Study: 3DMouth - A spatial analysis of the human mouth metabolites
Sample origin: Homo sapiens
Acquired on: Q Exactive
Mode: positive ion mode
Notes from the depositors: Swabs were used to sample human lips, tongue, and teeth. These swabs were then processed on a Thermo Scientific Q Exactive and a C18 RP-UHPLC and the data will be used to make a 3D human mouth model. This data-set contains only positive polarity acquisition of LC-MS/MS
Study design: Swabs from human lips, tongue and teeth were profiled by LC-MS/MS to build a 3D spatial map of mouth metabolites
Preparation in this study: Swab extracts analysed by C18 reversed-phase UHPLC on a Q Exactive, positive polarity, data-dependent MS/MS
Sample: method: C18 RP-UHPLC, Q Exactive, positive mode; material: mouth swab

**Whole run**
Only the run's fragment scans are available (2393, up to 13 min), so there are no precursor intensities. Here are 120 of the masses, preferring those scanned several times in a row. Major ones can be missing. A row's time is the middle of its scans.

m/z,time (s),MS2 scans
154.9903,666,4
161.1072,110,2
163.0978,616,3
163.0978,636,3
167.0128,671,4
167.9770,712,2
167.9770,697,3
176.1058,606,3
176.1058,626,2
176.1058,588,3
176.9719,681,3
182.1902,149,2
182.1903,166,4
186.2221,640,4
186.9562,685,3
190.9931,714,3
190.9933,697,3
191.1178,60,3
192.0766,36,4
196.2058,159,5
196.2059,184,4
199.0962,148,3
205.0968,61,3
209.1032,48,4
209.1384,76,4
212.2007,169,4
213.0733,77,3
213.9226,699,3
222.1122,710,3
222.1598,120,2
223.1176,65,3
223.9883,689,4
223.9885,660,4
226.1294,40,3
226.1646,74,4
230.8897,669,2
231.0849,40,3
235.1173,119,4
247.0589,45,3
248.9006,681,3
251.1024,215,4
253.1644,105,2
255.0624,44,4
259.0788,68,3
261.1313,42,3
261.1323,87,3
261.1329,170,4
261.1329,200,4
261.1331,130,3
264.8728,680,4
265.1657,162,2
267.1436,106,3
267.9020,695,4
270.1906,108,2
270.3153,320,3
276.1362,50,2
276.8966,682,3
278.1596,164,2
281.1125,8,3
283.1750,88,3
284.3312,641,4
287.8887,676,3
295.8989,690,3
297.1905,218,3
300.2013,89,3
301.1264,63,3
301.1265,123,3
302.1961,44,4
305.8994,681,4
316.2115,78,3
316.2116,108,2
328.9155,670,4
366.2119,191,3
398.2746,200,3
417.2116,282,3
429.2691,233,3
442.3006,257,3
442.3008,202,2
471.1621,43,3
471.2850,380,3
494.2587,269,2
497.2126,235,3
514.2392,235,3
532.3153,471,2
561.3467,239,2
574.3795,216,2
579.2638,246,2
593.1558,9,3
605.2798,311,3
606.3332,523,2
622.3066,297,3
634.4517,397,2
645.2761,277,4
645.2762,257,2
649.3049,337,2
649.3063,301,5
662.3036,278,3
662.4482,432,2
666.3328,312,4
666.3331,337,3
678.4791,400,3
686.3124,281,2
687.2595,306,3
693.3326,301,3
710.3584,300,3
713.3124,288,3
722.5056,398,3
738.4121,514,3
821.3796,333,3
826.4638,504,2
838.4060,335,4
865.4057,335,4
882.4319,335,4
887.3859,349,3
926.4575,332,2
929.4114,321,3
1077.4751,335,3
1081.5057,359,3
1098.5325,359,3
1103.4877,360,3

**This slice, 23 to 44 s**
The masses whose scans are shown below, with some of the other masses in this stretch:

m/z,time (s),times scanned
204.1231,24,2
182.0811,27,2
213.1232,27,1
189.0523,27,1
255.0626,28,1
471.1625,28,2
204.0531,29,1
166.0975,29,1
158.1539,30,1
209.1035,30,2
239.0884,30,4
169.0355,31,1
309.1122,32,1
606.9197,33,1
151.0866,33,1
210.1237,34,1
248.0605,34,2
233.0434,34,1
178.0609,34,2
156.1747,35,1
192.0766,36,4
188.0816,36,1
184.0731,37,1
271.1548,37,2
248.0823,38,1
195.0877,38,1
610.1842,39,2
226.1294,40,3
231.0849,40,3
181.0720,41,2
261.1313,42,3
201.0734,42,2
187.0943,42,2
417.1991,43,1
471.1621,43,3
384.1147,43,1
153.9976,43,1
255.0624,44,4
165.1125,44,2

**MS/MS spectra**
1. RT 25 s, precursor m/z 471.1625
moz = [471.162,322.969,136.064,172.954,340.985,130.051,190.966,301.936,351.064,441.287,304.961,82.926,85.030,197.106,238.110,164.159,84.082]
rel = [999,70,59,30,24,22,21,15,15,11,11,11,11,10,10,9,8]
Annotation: Low-mass fragments fit 85.030 C4H5O2+, 84.082 C5H10N+.

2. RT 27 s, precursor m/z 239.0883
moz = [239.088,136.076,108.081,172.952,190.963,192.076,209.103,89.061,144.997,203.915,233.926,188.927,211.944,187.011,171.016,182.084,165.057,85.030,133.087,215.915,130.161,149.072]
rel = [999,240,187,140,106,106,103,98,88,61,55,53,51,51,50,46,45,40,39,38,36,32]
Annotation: Low-mass fragments fit 108.081 C7H10N+, 89.061 C4H9O2+, 85.030 C4H5O2+. Possible markers: 89.061 (polyethylene glycol unit).

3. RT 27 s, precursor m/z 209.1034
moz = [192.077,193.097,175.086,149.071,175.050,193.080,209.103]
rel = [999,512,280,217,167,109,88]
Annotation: C9H13N4O2+; most likely C9H12N4O2 as [M+H]+. No structure assigned. (p = 0.72).
Assigned peaks:
- 149.071 C8H9N2O+ loss of CH4N2O
- 192.077 C9H10N3O2+ loss of NH3
- 209.103 C9H13N4O2+ precursor
Candidates for C9H12N4O2 [M+H]+, with the chance of each:
- [3-(carbamoylamino)-4-methylphenyl]urea, Cc1ccc(NC(N)=O)cc1NC(N)=O, p=0.41
- [3-(carbamoylamino)-2-methylphenyl]urea, Cc1c(NC(N)=O)cccc1NC(N)=O, p=0.03
- other, p=0.56

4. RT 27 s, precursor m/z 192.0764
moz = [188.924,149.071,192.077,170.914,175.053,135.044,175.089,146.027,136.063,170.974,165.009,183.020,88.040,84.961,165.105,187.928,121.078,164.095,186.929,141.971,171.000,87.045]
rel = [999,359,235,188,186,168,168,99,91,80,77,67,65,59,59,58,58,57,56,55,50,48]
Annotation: Best ion formula, uncertain: C9H10N3O2+. Much of the strong signal is not assigned to this ion.

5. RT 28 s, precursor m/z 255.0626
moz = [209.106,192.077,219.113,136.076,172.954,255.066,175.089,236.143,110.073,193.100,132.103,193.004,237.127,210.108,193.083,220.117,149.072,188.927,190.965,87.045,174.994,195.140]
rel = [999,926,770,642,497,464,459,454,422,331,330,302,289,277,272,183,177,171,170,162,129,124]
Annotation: Best ion formula, uncertain: C10H16KO5+. Another ion of the same compound would help confirm this. Much of the strong signal is not assigned to this ion.

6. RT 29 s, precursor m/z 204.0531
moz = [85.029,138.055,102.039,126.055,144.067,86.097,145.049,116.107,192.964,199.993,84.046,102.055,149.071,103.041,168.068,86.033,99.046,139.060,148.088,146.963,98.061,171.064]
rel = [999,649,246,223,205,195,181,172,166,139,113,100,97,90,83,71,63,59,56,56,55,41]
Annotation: Best ion formula, uncertain: C8H11KN3O+. Another ion of the same compound would help confirm this.

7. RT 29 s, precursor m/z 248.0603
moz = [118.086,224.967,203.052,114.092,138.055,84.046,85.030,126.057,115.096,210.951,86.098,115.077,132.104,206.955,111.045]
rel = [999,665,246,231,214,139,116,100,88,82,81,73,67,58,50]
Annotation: Low-mass fragments fit 126.057 C6H8NO2+, 118.086 C5H12NO2+, 115.077 C6H11O2+, 86.098 C5H12N+, 85.030 C4H5O2+, 84.046 C4H6NO+.

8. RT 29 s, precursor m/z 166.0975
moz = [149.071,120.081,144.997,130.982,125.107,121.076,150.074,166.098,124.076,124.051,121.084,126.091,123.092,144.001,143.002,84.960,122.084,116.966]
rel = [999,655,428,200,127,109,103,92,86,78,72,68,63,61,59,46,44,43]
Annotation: C8H12N3O+; most likely C8H11N3O as [M+H]+. No structure assigned.

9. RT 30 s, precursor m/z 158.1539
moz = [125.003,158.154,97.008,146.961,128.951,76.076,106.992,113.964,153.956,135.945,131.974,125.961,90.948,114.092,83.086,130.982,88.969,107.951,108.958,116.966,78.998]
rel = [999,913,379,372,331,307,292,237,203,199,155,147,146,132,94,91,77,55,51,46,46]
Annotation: Best ion formula, uncertain: C9H20NO+. This scan alone may not settle the call. Much of the strong signal is not assigned to this ion.

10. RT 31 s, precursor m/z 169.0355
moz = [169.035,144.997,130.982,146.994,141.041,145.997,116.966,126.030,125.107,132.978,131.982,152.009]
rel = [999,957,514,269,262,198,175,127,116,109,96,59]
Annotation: Ion formula C5H5N4O3+; adduct and structure open. Much of the strong signal is not assigned to this ion.

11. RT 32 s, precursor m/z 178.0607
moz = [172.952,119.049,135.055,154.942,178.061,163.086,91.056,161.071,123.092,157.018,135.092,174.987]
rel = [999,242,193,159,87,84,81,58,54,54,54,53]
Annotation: Ion formula C8H8N3O2+; adduct and structure open. Much of the strong signal is not assigned to this ion.

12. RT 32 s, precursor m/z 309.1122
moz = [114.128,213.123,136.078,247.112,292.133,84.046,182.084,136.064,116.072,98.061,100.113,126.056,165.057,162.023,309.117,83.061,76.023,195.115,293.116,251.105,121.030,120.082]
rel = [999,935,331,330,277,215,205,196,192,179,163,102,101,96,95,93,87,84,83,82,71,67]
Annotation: Best ion formula, uncertain: C15H18KN4O+. Another ion of the same compound would help confirm this.

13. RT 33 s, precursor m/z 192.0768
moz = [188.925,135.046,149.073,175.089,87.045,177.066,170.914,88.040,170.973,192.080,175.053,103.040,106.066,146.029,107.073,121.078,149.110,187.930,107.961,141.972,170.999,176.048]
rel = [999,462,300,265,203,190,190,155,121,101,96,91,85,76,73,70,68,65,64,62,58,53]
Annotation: Ion formula C9H10N3O2+; adduct and structure open. This scan alone may not settle the call.

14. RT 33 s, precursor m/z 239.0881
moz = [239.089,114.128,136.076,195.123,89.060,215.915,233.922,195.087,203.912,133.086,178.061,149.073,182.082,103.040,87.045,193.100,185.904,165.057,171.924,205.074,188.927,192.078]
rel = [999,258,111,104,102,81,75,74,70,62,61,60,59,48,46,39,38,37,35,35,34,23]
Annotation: Ion formula C10H16NaO5+; adduct and structure open. Another ion of the same compound would help confirm this.

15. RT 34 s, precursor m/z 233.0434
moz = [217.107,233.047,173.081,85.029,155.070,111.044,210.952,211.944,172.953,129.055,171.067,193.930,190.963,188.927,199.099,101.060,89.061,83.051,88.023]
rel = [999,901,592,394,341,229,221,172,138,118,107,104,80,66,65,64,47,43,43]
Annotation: Best ion formula, uncertain: C12H9O5+. This spectrum alone may not be enough to confirm it.

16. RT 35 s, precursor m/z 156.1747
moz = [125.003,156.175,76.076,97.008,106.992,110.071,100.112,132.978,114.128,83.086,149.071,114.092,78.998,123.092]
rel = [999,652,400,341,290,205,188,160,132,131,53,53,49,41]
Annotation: Ion formula C10H22N+; adduct and structure open. Much of the strong signal is not assigned to this ion.

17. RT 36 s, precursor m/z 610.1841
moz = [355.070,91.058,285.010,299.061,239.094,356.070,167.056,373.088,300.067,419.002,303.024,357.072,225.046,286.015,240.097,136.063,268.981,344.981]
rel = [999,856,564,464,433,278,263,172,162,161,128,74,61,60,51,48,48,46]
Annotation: Likely siloxane background ion. (p = 0.95)

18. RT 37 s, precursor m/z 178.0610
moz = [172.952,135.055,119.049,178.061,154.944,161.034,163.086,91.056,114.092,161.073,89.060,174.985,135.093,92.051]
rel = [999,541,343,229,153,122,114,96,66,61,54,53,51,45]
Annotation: Ion formula C8H8N3O2+; adduct and structure open.

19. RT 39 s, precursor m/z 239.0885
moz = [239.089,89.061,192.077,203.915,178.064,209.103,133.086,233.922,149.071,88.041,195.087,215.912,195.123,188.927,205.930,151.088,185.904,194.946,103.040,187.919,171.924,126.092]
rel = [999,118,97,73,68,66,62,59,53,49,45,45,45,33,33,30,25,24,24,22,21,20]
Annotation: Ion formula C10H16NaO5+; adduct and structure open. Another ion of the same compound would help confirm this.

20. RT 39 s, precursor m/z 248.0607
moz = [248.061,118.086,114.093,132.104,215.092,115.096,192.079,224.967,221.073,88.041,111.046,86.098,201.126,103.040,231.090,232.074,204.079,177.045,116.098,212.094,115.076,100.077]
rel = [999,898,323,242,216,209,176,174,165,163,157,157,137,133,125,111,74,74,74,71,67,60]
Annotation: Low-mass fragments fit 118.086 C5H12NO2+, 114.093 C6H12NO+, 111.046 C6H7O2+, 88.041 C3H6NO2+, 86.098 C5H12N+. Possible markers: 86.098 (leucine or isoleucine immonium).

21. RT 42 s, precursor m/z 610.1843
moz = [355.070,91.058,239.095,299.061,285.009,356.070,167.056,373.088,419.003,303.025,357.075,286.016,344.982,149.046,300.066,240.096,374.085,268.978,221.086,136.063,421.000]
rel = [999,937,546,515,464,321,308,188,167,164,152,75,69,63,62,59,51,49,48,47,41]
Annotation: Likely siloxane background ion. (p = 0.95)

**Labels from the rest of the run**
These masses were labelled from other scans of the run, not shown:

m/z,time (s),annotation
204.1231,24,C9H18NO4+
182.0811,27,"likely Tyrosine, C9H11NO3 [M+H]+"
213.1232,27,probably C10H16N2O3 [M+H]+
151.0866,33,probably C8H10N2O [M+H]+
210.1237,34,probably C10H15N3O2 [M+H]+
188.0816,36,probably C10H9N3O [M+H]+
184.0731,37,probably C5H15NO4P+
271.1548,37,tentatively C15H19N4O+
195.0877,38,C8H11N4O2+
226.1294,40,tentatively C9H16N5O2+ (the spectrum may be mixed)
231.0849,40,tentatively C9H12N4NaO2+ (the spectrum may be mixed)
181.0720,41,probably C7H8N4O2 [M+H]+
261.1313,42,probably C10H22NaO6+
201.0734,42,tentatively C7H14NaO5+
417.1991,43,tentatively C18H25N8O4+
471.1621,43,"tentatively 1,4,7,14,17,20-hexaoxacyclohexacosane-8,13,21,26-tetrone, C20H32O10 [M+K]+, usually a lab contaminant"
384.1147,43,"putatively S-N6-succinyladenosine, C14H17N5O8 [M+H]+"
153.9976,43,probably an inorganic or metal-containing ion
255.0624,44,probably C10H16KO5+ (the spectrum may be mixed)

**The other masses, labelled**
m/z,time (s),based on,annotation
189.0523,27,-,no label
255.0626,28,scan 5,tentatively C10H16KO5+ (the spectrum may be mixed)
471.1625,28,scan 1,no label
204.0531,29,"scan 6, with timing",probably [M+K]+ of the molecule that gives 166.0975 (C8H11N3O)
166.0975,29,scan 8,probably C8H11N3O [M+H]+
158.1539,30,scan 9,tentatively C9H20NO+ (the spectrum may be mixed)
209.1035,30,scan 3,probably C9H12N4O2 [M+H]+
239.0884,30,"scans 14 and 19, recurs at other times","probably C10H16NaO5+ (perhaps background, or a peak's tail)"
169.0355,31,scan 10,probably C5H5N4O3+ (the spectrum may be mixed)
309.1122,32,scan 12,tentatively C15H18KN4O+
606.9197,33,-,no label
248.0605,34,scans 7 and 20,no label
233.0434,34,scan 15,tentatively C12H9O5+
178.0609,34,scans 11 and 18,probably C8H8N3O2+ (the spectrum may be mixed)
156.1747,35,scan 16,probably C10H22N+ (the spectrum may be mixed)
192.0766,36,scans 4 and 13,tentatively C9H10N3O2+ (the spectrum may be mixed)
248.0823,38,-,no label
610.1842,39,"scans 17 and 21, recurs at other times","probably a siloxane background ion (perhaps background, or a peak's tail)"
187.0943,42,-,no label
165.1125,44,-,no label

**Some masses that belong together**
- At 29 s, 2 masses probably come from one molecule, C8H11N3O: 166.0975 [M+H]+ and 204.0531 [M+K]+.